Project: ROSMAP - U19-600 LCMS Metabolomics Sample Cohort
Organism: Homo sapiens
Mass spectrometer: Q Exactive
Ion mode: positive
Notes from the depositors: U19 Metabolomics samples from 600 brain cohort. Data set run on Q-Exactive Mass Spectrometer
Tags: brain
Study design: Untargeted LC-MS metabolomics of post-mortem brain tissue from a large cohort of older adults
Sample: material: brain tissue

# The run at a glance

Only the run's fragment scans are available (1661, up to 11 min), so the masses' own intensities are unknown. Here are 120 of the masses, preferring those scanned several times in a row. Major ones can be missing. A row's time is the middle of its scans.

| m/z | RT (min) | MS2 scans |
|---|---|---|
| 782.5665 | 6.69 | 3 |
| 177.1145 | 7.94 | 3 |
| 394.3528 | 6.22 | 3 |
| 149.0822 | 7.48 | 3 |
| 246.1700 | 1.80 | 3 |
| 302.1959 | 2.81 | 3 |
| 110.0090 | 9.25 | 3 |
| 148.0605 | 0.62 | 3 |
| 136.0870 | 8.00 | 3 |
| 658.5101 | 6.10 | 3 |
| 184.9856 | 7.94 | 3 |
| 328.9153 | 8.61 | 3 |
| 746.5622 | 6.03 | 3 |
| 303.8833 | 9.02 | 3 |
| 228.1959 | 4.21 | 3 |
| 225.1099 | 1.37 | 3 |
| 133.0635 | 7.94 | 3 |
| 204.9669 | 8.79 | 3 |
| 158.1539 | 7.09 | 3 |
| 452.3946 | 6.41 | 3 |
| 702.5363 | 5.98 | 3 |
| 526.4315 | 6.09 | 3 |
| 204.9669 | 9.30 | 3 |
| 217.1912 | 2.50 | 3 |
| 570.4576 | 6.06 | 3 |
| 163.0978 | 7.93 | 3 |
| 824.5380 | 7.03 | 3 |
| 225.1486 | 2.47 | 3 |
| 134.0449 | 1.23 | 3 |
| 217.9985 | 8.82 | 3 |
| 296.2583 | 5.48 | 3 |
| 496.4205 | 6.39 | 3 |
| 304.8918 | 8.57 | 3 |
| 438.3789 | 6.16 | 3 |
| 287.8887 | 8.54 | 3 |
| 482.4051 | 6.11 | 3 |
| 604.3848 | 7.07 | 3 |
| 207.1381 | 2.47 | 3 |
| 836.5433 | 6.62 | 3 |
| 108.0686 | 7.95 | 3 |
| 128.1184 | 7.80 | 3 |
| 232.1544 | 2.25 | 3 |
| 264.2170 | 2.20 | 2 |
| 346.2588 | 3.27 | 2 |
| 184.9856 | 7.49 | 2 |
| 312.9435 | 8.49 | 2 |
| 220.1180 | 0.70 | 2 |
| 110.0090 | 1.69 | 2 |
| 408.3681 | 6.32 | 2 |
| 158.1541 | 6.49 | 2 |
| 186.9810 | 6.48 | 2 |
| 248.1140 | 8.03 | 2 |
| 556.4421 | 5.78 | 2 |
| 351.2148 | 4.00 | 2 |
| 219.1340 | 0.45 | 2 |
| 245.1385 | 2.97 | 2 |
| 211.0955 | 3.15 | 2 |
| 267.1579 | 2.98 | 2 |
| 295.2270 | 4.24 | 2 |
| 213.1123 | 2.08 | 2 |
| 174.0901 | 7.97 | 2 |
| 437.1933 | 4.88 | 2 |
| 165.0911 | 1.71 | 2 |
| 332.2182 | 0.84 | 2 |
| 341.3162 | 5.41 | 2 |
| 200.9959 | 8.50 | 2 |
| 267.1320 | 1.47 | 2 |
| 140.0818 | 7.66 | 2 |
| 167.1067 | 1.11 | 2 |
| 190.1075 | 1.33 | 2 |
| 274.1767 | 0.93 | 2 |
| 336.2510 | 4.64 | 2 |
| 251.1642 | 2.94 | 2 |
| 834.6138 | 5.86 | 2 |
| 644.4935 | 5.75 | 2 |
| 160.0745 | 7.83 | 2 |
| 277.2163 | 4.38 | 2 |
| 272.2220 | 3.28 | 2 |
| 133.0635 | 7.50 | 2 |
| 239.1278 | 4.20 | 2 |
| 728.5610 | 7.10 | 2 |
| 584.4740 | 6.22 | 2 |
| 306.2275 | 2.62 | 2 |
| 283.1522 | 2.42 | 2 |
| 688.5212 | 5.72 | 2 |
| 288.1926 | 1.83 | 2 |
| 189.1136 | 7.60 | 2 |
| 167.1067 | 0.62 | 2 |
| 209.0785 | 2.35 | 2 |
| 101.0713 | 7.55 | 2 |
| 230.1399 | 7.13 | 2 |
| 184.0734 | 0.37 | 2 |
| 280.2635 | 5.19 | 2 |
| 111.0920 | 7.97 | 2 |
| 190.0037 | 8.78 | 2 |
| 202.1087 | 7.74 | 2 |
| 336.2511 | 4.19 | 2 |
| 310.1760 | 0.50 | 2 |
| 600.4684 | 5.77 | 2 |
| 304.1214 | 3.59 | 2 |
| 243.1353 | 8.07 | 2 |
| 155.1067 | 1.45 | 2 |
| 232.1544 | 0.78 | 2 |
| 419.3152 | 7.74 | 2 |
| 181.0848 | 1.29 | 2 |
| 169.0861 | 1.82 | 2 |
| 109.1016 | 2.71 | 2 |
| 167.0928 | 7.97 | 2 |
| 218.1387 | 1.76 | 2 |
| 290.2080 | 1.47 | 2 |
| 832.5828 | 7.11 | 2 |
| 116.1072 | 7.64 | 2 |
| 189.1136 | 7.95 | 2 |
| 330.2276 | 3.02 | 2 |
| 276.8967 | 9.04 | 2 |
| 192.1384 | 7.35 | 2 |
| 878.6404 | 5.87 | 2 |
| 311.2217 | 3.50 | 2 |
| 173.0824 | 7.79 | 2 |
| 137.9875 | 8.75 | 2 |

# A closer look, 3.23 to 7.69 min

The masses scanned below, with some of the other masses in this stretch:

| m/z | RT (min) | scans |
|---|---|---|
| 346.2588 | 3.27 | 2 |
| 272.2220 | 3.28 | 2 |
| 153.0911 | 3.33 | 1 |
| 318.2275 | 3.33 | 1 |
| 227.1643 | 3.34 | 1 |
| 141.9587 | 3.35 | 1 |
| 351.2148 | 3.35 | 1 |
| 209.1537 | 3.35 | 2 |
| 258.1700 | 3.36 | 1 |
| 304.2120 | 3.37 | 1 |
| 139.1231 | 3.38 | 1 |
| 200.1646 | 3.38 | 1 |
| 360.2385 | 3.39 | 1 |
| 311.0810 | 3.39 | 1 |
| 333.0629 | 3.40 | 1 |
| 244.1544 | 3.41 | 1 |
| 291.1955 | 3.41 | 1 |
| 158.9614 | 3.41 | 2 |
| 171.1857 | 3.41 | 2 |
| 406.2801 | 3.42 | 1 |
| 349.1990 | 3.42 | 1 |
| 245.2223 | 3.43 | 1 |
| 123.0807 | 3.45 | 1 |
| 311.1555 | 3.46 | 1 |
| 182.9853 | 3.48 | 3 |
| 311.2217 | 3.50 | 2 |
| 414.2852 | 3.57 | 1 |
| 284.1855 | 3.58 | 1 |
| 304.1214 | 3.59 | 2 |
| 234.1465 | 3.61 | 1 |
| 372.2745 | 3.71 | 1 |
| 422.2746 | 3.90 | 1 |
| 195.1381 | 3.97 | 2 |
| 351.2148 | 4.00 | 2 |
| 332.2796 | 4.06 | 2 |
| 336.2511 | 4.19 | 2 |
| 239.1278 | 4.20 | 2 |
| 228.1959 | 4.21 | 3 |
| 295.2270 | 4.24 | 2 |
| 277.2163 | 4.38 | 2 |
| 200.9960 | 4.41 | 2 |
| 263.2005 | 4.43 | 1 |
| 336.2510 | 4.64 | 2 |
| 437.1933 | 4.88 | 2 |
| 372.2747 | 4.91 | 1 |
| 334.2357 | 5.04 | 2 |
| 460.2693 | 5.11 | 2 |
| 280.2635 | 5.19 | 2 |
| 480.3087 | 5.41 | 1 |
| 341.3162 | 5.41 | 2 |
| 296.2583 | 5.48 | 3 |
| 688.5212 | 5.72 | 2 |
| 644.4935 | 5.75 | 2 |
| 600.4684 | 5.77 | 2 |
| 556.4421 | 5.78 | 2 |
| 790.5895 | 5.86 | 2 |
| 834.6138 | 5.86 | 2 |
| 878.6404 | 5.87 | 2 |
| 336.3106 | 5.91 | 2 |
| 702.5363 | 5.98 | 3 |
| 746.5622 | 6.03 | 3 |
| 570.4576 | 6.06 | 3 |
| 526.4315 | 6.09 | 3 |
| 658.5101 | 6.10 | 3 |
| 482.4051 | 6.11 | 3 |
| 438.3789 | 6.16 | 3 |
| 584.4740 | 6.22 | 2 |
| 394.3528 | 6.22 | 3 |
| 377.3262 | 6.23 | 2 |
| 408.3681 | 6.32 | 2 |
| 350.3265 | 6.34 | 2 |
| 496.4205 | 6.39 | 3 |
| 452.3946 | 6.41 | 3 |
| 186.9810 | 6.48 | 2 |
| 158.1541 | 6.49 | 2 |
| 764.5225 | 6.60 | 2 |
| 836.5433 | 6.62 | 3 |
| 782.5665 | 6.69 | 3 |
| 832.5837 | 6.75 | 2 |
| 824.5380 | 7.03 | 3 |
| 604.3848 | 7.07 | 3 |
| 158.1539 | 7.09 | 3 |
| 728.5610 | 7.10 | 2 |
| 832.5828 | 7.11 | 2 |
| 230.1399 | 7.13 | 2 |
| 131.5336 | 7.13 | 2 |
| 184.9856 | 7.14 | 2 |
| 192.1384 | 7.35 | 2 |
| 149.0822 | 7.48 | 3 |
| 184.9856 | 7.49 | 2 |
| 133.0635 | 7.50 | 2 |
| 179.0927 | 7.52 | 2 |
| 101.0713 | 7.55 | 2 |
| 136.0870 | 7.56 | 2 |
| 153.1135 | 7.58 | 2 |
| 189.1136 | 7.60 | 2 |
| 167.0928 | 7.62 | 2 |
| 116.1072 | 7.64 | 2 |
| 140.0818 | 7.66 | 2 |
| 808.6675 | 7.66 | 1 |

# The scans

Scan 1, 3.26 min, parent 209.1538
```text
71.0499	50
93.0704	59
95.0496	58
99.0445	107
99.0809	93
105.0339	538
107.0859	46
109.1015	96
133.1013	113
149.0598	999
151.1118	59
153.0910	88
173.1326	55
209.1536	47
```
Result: C13H21O2+; most likely C13H20O2 as [M+H]+. No structure assigned. Some main peaks are unassigned, so the spectrum may be mixed.

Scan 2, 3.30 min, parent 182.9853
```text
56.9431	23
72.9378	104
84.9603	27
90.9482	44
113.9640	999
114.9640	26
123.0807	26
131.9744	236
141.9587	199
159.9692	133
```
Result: Likely inorganic or metal-containing ion. Estimated probability 0.80.

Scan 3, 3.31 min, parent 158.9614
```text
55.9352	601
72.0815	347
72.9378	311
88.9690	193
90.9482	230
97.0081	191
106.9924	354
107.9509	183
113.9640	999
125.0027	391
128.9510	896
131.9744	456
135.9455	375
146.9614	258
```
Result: Likely salt cluster ion. Estimated probability 0.80.

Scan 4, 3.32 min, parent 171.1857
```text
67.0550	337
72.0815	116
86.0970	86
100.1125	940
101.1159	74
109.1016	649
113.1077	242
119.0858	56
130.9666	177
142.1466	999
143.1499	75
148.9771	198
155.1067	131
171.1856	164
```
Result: C10H23N2+; most likely C10H22N2 as [M+H]+. No structure assigned. Estimated probability 0.84.
Peak formulas, by exact mass:
- 67.0550: C5H7+
- 72.0815: C4H10N+ (loss of C6H13N)
- 86.0970: C5H12N+ (loss of C5H11N)
- 100.1125: C6H14N+ (loss of C4H9N)
- 113.1077: C6H13N2+ (loss of C4H10)
- 171.1856: C10H23N2+ (precursor)

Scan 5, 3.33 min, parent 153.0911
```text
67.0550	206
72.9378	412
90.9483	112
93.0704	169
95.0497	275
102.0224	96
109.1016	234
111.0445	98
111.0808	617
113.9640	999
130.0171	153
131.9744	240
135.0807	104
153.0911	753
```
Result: C9H13O2+; most likely C9H12O2 as [M+H]+. No structure assigned.

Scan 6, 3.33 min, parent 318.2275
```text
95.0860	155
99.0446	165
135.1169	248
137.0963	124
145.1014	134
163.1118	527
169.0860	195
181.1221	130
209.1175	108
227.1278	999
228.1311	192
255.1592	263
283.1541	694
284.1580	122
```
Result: C16H32NO5+; most likely C16H28O5 as [M+NH4]+. No structure assigned. Some main peaks are unassigned, so the spectrum may be mixed.

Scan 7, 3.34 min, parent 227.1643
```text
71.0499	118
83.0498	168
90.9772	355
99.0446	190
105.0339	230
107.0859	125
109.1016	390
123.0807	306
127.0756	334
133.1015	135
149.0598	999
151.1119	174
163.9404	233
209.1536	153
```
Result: C13H23O3+; most likely C13H22O3 as [M+H]+. No structure assigned. Estimated probability 0.95.
Peak formulas, by exact mass:
- 71.0499: C4H7O+
- 83.0498: C5H7O+
- 99.0446: C5H7O2+
- 105.0339: C7H5O+
- 107.0859: C8H11+
- 109.1016: C8H13+
- 123.0807: C8H11O+
- 127.0756: C7H11O2+
- 133.1015: C10H13+
- 151.1119: C10H15O+ (loss of C3H8O2)
- 209.1536: C13H21O2+ (loss of H2O)

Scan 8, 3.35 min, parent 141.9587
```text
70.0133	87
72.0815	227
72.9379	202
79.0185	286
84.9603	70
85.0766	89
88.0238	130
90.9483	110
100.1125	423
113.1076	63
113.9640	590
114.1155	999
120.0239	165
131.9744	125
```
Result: Reads as iron adduct ion (FeC3H4NO2+). A better scan would help confirm this. Estimated probability 0.95.

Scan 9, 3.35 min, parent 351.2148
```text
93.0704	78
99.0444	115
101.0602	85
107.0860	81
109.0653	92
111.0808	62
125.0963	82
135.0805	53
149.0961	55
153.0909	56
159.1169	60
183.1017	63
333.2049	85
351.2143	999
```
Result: Tentative composition C18H32NaO5+. This ion alone may not settle the call. Estimated probability 0.75.
Peak formulas, by exact mass:
- 93.0704: C7H9+
- 99.0444: C5H7O2+
- 101.0602: C5H9O2+
- 107.0860: C8H11+
- 109.0653: C7H9O+
- 111.0808: C7H11O+
- 125.0963: C8H13O+
- 135.0805: C9H11O+
- 149.0961: C10H13O+
- 153.0909: C9H13O2+
- 159.1169: C12H15+
- 183.1017: C10H15O3+
- 333.2049: C18H30NaO4+ (loss of H2O)
- 351.2143: C18H32NaO5+ (precursor)

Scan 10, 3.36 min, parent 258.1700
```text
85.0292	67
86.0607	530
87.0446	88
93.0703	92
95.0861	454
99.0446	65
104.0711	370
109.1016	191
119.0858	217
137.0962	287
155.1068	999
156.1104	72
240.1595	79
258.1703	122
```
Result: C13H24NO4+; most likely C13H23NO4 as [M+H]+. No structure assigned. Estimated probability 0.88.
Peak formulas, by exact mass:
- 85.0292: C4H5O2+
- 86.0607: C4H8NO+
- 87.0446: C4H7O2+
- 93.0703: C7H9+
- 95.0861: C7H11+
- 99.0446: C5H7O2+
- 104.0711: C4H10NO2+
- 109.1016: C8H13+
- 119.0858: C9H11+
- 137.0962: C9H13O+
- 155.1068: C9H15O2+
- 240.1595: C13H22NO3+ (loss of H2O)
- 258.1703: C13H24NO4+ (precursor)

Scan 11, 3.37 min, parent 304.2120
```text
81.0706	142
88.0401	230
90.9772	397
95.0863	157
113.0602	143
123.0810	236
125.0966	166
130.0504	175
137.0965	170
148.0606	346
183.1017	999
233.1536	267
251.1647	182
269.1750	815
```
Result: Tentative composition C15H30NO5+. Estimated probability 0.77.
Peak formulas, by exact mass:
- 81.0706: C6H9+
- 95.0863: C7H11+
- 113.0602: C6H9O2+
- 123.0810: C8H11O+
- 125.0966: C8H13O+
- 137.0965: C9H13O+
- 233.1536: C15H21O2+
- 251.1647: C15H23O3+ (loss of 2 H2O + NH3)
- 269.1750: C15H25O4+ (loss of H2O + NH3)

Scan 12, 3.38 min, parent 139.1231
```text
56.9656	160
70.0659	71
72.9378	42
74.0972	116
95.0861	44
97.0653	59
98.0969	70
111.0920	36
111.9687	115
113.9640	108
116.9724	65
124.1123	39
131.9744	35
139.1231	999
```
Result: Tentative composition C8H15N2+. The call may need more than this one scan.

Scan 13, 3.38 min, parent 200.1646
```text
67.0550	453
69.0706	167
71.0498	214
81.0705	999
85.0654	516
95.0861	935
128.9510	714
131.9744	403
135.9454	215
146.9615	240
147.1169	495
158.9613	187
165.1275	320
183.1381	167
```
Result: Composition C11H22NO2+; not identified further. Estimated probability 0.96.
Peak formulas, by exact mass:
- 67.0550: C5H7+
- 69.0706: C5H9+
- 71.0498: C4H7O+
- 81.0705: C6H9+
- 85.0654: C5H9O+
- 95.0861: C7H11+
- 147.1169: C11H15+ (loss of 2 H2O + NH3)
- 165.1275: C11H17O+ (loss of H2O + NH3)
- 183.1381: C11H19O2+ (loss of NH3)

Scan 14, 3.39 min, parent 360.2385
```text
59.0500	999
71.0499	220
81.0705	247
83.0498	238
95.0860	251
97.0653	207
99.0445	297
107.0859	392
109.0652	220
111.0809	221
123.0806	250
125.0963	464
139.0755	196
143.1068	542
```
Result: C18H34NO6+; most likely C18H30O6 as [M+NH4]+. No structure assigned. Estimated probability 0.94.
Peak formulas, by exact mass:
- 59.0500: C3H7O+
- 71.0499: C4H7O+
- 81.0705: C6H9+
- 83.0498: C5H7O+
- 95.0860: C7H11+
- 97.0653: C6H9O+
- 99.0445: C5H7O2+
- 107.0859: C8H11+
- 109.0652: C7H9O+
- 111.0809: C7H11O+
- 123.0806: C8H11O+
- 125.0963: C8H13O+
- 139.0755: C8H11O2+
- 143.1068: C8H15O2+

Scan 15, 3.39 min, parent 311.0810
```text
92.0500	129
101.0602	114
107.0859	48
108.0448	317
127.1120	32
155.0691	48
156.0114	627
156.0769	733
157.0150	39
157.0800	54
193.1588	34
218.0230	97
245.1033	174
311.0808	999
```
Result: Formula C12H14N4O4S, ion [M+H]+. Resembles Sulfadimethoxine (COc1cc(NS(=O)(=O)c2ccc(N)cc2)nc(OC)n1) but not peak for peak; possibly an isomer. The isomer Sulfadoxine (COc1ncnc(NS(=O)(=O)c2ccc(N)cc2)c1OC) fits about as well. Compound class: Benzenoids / Benzene and substituted derivatives.
Peak formulas, by exact mass:
- 92.0500: C6H6N+
- 108.0448: C6H6NO+
- 156.0114: C6H6NO2S+
- 156.0769: C6H10N3O2+
- 218.0230: C6H8N3O4S+ (loss of C6H7N)
- 245.1033: C12H13N4O2+ (loss of H2O2S)
- 311.0808: C12H15N4O4S+ (precursor)

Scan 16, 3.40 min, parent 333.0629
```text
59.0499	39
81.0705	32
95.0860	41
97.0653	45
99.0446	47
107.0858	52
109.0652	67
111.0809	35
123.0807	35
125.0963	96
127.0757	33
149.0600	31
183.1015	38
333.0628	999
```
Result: Elutes with scan 15, and the two masses fit one molecule, C12H14N4O4S, as [M+H]+ there and [M+Na]+ here. Likely Sulfadimethoxine, COc1cc(NS(=O)(=O)c2ccc(N)cc2)nc(OC)n1 (C12H14N4O4S, [M+Na]+). Estimated probability 0.74. Class: Benzene and substituted derivatives. This ion alone may not settle the call.
Peak formulas, by exact mass:
- 59.0499: C3H7O+
- 81.0705: C6H9+
- 95.0860: C7H11+
- 97.0653: C6H9O+
- 99.0446: C5H7O2+
- 107.0858: C8H11+
- 109.0652: C7H9O+
- 111.0809: C7H11O+
- 123.0807: C8H11O+
- 125.0963: C8H13O+
- 127.0757: C7H11O2+
- 149.0600: C9H9O2+
- 333.0628: C12H14N4NaO4S+ (precursor)

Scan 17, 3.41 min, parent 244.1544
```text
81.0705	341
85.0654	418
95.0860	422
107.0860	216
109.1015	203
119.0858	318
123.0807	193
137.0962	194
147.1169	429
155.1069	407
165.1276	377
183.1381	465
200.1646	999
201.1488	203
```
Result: Composition C12H22NO4+; not identified further. Estimated probability 0.99.
Peak formulas, by exact mass:
- 81.0705: C6H9+
- 85.0654: C5H9O+
- 95.0860: C7H11+
- 107.0860: C8H11+
- 109.1015: C8H13+
- 119.0858: C9H11+
- 123.0807: C8H11O+
- 137.0962: C9H13O+
- 147.1169: C11H15+
- 155.1069: C9H15O2+ (loss of C3H7NO2)
- 165.1276: C11H17O+ (loss of CH5NO3)
- 183.1381: C11H19O2+ (loss of CH3NO2)
- 200.1646: C11H22NO2+ (loss of CO2)
- 201.1488: C11H21O3+ (loss of HNCO)

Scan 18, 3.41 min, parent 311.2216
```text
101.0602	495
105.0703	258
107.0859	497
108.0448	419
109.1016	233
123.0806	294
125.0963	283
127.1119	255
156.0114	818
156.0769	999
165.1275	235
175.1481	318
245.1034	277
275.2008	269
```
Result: Composition C18H31O4+; not identified further. Estimated probability 0.99.
Peak formulas, by exact mass:
- 101.0602: C5H9O2+
- 105.0703: C8H9+
- 107.0859: C8H11+
- 109.1016: C8H13+
- 123.0806: C8H11O+
- 125.0963: C8H13O+
- 127.1119: C8H15O+
- 165.1275: C11H17O+
- 175.1481: C13H19+
- 275.2008: C18H27O2+ (loss of 2 H2O)

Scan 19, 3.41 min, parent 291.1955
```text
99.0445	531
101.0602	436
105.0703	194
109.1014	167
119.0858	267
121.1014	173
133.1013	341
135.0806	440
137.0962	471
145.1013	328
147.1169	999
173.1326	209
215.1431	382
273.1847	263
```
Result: C18H27O3+; most likely C18H26O3 as [M+H]+. No structure assigned. Estimated probability 0.81.
Peak formulas, by exact mass:
- 99.0445: C5H7O2+
- 101.0602: C5H9O2+
- 105.0703: C8H9+
- 109.1014: C8H13+
- 119.0858: C9H11+
- 121.1014: C9H13+
- 133.1013: C10H13+
- 135.0806: C9H11O+
- 137.0962: C9H13O+
- 145.1013: C11H13+
- 147.1169: C11H15+
- 173.1326: C13H17+
- 215.1431: C15H19O+ (loss of C3H8O2)

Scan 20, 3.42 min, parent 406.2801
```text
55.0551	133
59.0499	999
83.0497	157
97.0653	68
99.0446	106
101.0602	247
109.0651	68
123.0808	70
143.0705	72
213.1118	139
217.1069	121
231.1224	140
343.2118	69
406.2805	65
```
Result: C20H40NO7+; most likely C20H36O7 as [M+NH4]+. No structure assigned. Estimated probability 0.79.
Peak formulas, by exact mass:
- 55.0551: C4H7+
- 59.0499: C3H7O+
- 83.0497: C5H7O+
- 97.0653: C6H9O+
- 99.0446: C5H7O2+
- 101.0602: C5H9O2+
- 109.0651: C7H9O+
- 123.0808: C8H11O+
- 143.0705: C7H11O3+
- 213.1118: C11H17O4+
- 217.1069: C10H17O5+
- 231.1224: C11H19O5+
- 343.2118: C18H31O6+
- 406.2805: C20H40NO7+ (precursor)

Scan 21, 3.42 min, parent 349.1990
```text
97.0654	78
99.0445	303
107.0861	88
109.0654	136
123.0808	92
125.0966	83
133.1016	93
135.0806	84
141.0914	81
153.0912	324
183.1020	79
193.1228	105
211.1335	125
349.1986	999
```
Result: C18H30NaO5+; most likely C18H30O5 as [M+Na]+. No structure assigned. Estimated probability 0.80.
Peak formulas, by exact mass:
- 97.0654: C6H9O+
- 99.0445: C5H7O2+
- 107.0861: C8H11+
- 109.0654: C7H9O+
- 123.0808: C8H11O+
- 125.0966: C8H13O+
- 133.1016: C10H13+
- 135.0806: C9H11O+
- 141.0914: C8H13O2+
- 153.0912: C9H13O2+
- 183.1020: C10H15O3+
- 193.1228: C12H17O2+
- 211.1335: C12H19O3+
- 349.1986: C18H30NaO5+ (precursor)

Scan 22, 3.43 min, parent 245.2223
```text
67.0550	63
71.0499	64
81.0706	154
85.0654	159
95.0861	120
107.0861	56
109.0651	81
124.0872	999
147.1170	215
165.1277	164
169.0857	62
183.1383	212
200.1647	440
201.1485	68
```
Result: Losses from the precursor: C2H7N to 200.1647. By mass alone: 85.0654 C5H9O+.

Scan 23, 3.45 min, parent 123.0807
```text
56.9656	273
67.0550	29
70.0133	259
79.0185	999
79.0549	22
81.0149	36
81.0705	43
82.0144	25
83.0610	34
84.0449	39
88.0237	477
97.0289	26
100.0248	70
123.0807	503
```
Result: C8H11O+; most likely C8H10O as [M+H]+. No structure assigned.

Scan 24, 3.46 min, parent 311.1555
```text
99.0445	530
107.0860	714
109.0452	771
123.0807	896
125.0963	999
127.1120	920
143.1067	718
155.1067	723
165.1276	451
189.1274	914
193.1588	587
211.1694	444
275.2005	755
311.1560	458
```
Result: Tentatively N-desmethyl-citalopram, CNCCCC1(c2ccc(F)cc2)OCc2cc(C#N)ccc21 (C19H19FN2O, [M+H]+). Estimated probability 0.56. Class: Benzene and substituted derivatives.
Peak formulas, by exact mass:
- 107.0860: C8H11+
- 109.0452: C7H6F+
- 123.0807: C8H11O+
- 125.0963: C8H13O+
- 127.1120: C8H15O+
- 165.1276: C11H17O+
- 189.1274: C13H17O+
- 311.1560: C19H20FN2O+ (precursor)
Ranked candidates for C19H19FN2O [M+H]+:
- N-desmethyl-citalopram, CNCCCC1(c2ccc(F)cc2)OCc2cc(C#N)ccc21 (0.56)
- [C-]#[N+]c1ccc2c(c1)COC2(CCCNC)c1ccc(F)cc1 (0.27)
- none of these (0.17)

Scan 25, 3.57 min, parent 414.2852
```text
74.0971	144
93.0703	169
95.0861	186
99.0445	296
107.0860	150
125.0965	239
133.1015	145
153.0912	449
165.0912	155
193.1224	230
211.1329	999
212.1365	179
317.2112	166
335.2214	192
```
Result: C22H40NO6+; most likely C22H36O6 as [M+NH4]+. No structure assigned. Estimated probability 0.89.
Peak formulas, by exact mass:
- 93.0703: C7H9+
- 95.0861: C7H11+
- 99.0445: C5H7O2+
- 107.0860: C8H11+
- 125.0965: C8H13O+
- 133.1015: C10H13+
- 153.0912: C9H13O2+
- 165.0912: C10H13O2+
- 193.1224: C12H17O2+
- 211.1329: C12H19O3+
- 317.2112: C20H29O3+

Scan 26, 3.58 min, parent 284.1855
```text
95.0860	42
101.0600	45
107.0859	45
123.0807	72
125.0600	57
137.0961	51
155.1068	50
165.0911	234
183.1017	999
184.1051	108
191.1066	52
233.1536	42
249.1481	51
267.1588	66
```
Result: Composition C15H26NO4+; not identified further. Estimated probability 1.00.
Peak formulas, by exact mass:
- 95.0860: C7H11+
- 101.0600: C5H9O2+
- 107.0859: C8H11+
- 123.0807: C8H11O+
- 125.0600: C7H9O2+
- 137.0961: C9H13O+
- 155.1068: C9H15O2+
- 165.0911: C10H13O2+
- 183.1017: C10H15O3+
- 191.1066: C12H15O2+

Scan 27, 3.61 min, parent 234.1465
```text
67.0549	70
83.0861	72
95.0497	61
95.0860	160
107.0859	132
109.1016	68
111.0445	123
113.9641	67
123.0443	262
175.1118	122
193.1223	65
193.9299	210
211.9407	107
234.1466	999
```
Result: Composition C12H21NNaO2+; not identified further. This ion alone may not settle the call. Estimated probability 0.98.
Peak formulas, by exact mass:
- 67.0549: C5H7+
- 83.0861: C6H11+
- 95.0497: C6H7O+
- 95.0860: C7H11+
- 107.0859: C8H11+
- 109.1016: C8H13+
- 111.0445: C6H7O2+
- 123.0443: C7H7O2+
- 175.1118: C12H15O+
- 193.1223: C12H17O2+
- 234.1466: C12H21NNaO2+ (precursor)

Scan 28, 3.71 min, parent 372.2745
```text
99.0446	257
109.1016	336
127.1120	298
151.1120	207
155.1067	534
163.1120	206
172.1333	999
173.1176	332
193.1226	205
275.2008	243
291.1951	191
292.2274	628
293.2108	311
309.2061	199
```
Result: Composition C20H38NO5+; not identified further. Estimated probability 0.98.
Peak formulas, by exact mass:
- 99.0446: C5H7O2+
- 109.1016: C8H13+
- 127.1120: C8H15O+
- 151.1120: C10H15O+
- 155.1067: C9H15O2+
- 163.1120: C11H15O+
- 172.1333: C9H18NO2+
- 173.1176: C9H17O3+
- 193.1226: C12H17O2+
- 275.2008: C18H27O2+
- 292.2274: C18H30NO2+
- 309.2061: C18H29O4+

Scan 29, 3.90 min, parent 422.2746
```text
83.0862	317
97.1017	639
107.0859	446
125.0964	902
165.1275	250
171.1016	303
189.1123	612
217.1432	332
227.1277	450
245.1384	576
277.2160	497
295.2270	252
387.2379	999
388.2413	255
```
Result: C20H40NO8+; most likely C20H36O8 as [M+NH4]+. No structure assigned. Estimated probability 0.97.
Peak formulas, by exact mass:
- 83.0862: C6H11+
- 97.1017: C7H13+
- 107.0859: C8H11+
- 125.0964: C8H13O+
- 165.1275: C11H17O+
- 171.1016: C9H15O3+
- 189.1123: C9H17O4+
- 217.1432: C11H21O4+
- 227.1277: C12H19O4+
- 245.1384: C12H21O5+
- 295.2270: C18H31O3+
- 387.2379: C20H35O7+ (loss of H2O + NH3)

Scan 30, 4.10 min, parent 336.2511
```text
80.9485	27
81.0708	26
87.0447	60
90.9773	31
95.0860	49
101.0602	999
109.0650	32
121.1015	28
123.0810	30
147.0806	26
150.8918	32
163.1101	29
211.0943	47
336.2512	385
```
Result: Composition C18H35NNaO3+; not identified further. This ion alone may not settle the call. Estimated probability 0.97.
Peak formulas, by exact mass:
- 87.0447: C4H7O2+
- 95.0860: C7H11+
- 101.0602: C5H9O2+
- 336.2512: C18H35NNaO3+ (precursor)

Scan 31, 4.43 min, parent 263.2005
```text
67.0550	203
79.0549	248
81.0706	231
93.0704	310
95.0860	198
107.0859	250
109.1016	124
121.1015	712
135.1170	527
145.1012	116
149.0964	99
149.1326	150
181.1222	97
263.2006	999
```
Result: Composition C17H27O2+; not identified further. Estimated probability 1.00.
Peak formulas, by exact mass:
- 67.0550: C5H7+
- 79.0549: C6H7+
- 81.0706: C6H9+
- 93.0704: C7H9+
- 95.0860: C7H11+
- 107.0859: C8H11+
- 109.1016: C8H13+
- 121.1015: C9H13+
- 135.1170: C10H15+
- 145.1012: C11H13+
- 149.0964: C10H13O+
- 149.1326: C11H17+
- 181.1222: C11H17O2+ (loss of C6H10)
- 263.2006: C17H27O2+ (precursor)

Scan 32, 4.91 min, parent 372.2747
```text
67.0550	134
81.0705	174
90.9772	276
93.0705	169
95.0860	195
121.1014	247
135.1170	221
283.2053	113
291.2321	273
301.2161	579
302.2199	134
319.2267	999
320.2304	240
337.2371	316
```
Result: C20H38NO5+; most likely C20H34O5 as [M+NH4]+. No structure assigned. Estimated probability 0.99.
Peak formulas, by exact mass:
- 67.0550: C5H7+
- 81.0705: C6H9+
- 93.0705: C7H9+
- 95.0860: C7H11+
- 121.1014: C9H13+
- 135.1170: C10H15+
- 291.2321: C19H31O2+
- 301.2161: C20H29O2+
- 319.2267: C20H31O3+ (loss of 2 H2O + NH3)

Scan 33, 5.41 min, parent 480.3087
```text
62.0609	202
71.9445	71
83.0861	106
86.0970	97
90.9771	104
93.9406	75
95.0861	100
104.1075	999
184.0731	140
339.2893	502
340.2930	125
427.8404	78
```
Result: Composition C23H47NO7P+; not identified further. Estimated probability 1.00. Class: Glycerophospholipids.
Peak formulas, by exact mass:
- 62.0609: C2H8NO+
- 83.0861: C6H11+
- 86.0970: C5H12N+
- 95.0861: C7H11+
- 104.1075: C5H14NO+
- 184.0731: C5H15NO4P+

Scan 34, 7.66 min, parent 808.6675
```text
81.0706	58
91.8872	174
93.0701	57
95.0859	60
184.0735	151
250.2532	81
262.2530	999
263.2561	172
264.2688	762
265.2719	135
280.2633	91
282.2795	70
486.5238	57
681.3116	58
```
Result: Fragments are those of a hexosylceramide. Mass fits HexCer 42:3;O2, C48H89NO8, as [M+H]+.
Peak formulas, by exact mass:
- 81.0706: C6H9+
- 93.0701: C7H9+
- 95.0859: C7H11+
- 250.2532: C17H32N+
- 262.2530: C18H32N+
- 264.2688: C18H34N+
- 282.2795: C18H36NO+

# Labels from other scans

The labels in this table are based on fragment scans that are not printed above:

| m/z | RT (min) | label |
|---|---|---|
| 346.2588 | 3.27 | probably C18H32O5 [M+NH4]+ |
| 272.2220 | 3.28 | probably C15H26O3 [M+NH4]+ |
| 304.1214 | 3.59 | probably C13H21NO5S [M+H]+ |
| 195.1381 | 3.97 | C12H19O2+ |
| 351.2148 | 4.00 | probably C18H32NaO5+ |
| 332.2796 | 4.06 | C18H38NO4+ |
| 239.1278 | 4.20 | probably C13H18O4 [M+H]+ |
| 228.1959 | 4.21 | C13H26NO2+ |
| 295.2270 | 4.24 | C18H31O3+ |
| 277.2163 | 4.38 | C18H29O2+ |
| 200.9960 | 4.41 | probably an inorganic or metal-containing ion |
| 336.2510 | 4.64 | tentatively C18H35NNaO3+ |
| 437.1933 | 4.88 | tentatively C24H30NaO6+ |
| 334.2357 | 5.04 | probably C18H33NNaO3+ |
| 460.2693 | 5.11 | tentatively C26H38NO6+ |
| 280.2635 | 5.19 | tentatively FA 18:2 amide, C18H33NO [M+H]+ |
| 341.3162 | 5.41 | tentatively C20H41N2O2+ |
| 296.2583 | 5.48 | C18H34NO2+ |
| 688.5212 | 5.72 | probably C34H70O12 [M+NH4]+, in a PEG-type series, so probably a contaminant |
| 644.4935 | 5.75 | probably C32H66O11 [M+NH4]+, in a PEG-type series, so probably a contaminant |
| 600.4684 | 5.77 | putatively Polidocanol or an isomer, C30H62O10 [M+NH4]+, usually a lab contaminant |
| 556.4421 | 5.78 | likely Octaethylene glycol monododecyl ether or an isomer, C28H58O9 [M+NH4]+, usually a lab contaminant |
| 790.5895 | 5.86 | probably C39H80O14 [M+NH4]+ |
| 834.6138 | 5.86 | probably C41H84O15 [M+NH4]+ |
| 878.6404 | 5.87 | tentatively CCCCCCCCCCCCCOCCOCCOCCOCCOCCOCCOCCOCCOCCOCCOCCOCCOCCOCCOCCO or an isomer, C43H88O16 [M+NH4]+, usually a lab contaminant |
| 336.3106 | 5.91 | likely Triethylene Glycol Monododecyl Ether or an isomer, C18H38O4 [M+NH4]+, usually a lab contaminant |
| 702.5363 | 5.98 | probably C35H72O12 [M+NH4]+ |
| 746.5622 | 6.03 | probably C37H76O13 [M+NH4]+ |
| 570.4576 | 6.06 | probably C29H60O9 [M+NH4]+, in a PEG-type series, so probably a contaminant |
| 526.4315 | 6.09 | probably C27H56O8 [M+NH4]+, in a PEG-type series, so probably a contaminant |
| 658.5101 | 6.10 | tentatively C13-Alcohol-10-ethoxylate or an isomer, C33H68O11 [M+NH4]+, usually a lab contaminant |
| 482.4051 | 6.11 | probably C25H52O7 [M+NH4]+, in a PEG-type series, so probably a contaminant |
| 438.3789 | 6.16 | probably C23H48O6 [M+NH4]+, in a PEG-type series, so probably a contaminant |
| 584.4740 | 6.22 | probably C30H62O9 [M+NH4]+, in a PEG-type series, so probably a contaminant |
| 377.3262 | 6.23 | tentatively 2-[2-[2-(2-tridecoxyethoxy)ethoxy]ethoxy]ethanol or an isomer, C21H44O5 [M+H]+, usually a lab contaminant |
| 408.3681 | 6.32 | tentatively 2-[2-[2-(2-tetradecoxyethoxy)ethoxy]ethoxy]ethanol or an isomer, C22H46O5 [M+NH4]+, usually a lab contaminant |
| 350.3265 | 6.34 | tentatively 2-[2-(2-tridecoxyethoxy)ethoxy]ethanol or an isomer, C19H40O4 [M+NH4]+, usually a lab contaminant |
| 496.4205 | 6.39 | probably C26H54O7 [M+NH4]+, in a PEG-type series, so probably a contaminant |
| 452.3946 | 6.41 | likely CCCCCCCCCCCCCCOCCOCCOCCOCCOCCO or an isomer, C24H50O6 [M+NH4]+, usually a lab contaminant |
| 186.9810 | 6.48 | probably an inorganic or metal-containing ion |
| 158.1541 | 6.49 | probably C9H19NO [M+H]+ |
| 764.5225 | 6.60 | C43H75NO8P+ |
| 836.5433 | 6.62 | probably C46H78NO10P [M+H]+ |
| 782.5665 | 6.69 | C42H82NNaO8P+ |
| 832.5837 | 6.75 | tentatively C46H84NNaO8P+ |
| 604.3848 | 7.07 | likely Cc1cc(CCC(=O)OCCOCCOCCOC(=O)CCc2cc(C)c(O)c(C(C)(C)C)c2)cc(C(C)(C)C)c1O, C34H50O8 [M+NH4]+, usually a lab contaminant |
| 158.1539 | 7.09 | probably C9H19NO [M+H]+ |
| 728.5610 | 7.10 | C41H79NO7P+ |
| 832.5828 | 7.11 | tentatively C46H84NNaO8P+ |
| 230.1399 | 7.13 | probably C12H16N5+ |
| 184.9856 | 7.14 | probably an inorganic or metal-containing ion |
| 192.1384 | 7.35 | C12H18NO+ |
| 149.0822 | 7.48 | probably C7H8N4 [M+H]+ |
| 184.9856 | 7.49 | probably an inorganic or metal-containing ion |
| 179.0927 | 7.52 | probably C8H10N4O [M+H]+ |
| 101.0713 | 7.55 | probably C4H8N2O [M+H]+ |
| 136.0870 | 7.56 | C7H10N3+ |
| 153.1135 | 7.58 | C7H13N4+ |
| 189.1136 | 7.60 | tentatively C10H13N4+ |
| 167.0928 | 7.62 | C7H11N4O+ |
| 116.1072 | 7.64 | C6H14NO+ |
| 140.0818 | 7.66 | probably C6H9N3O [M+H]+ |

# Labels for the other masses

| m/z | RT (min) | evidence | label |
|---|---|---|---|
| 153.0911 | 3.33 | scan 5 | probably C9H12O2 [M+H]+ |
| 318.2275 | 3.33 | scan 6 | probably C16H28O5 [M+NH4]+ (the spectrum may be mixed) |
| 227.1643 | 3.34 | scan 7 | probably C13H22O3 [M+H]+ |
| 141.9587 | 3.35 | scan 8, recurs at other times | probably an iron adduct ion (perhaps background, or a peak's tail) |
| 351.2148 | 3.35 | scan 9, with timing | probably [M+Na]+ of the molecule that gives 346.2588 (C18H32O5) |
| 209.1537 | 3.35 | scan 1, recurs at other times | probably C13H20O2 [M+H]+ (the spectrum may be mixed) (perhaps background, or a peak's tail) |
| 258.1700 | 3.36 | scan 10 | probably C13H23NO4 [M+H]+ |
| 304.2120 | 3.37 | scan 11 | tentatively C15H30NO5+ |
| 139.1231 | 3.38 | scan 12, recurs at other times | tentatively C8H15N2+ (perhaps background, or a peak's tail) |
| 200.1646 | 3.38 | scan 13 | C11H22NO2+ |
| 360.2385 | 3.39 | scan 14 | probably C18H30O6 [M+NH4]+ |
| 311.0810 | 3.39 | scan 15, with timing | probably [M+H]+ of the molecule that gives 333.0629 (likely Sulfadimethoxine), often an added standard |
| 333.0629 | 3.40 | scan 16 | likely Sulfadimethoxine, C12H14N4O4S [M+Na]+, often an added standard |
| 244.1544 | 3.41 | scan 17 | C12H22NO4+ |
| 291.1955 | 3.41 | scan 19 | probably C18H26O3 [M+H]+ |
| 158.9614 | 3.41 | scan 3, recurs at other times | probably a salt cluster ion (perhaps background, or a peak's tail) |
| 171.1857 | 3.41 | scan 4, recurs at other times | probably C10H22N2 [M+H]+ (perhaps background, or a peak's tail) |
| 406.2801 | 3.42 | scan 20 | probably C20H36O7 [M+NH4]+ |
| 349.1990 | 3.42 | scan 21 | probably C18H30O5 [M+Na]+ |
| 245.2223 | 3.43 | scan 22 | unknown |
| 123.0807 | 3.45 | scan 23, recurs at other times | probably C8H10O [M+H]+ (perhaps background, or a peak's tail) |
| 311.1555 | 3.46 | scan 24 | tentatively N-desmethyl-citalopram, C19H19FN2O [M+H]+ |
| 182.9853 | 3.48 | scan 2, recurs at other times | probably an inorganic or metal-containing ion (perhaps background, or a peak's tail) |
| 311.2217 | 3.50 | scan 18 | C18H31O4+ |
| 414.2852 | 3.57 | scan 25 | probably C22H36O6 [M+NH4]+ |
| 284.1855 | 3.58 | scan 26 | C15H26NO4+ |
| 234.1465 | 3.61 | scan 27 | probably C12H21NNaO2+ |
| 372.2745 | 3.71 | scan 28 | C20H38NO5+ |
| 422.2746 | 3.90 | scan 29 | probably C20H36O8 [M+NH4]+ |
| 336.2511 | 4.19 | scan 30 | probably C18H35NNaO3+ |
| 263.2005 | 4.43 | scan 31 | C17H27O2+ |
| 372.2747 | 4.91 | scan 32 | probably C20H34O5 [M+NH4]+ |
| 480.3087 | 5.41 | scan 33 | C23H47NO7P+ |
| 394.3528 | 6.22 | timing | probably [M+NH4]+ of the molecule that gives 377.3262 (C21H44O5), usually a lab contaminant |
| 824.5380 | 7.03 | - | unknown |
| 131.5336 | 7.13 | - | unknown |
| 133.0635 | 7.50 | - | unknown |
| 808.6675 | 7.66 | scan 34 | HexCer 42:3;O2, C48H89NO8 [M+H]+ |

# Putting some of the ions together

- At 3.27 min, 2 masses probably come from one molecule, C18H32O5: 346.2588 [M+NH4]+ and 351.2148 [M+Na]+.
- At 3.40 min, 2 masses probably come from one molecule, likely Sulfadimethoxine (C12H14N4O4S), often an added standard: 333.0629 [M+Na]+ and 311.0810 [M+H]+.
- At 6.23 min, 2 masses probably come from one molecule, tentatively 2-[2-[2-(2-tridecoxyethoxy)ethoxy]ethoxy]ethanol or an isomer (C21H44O5), usually a lab contaminant: 377.3262 [M+H]+ and 394.3528 [M+NH4]+.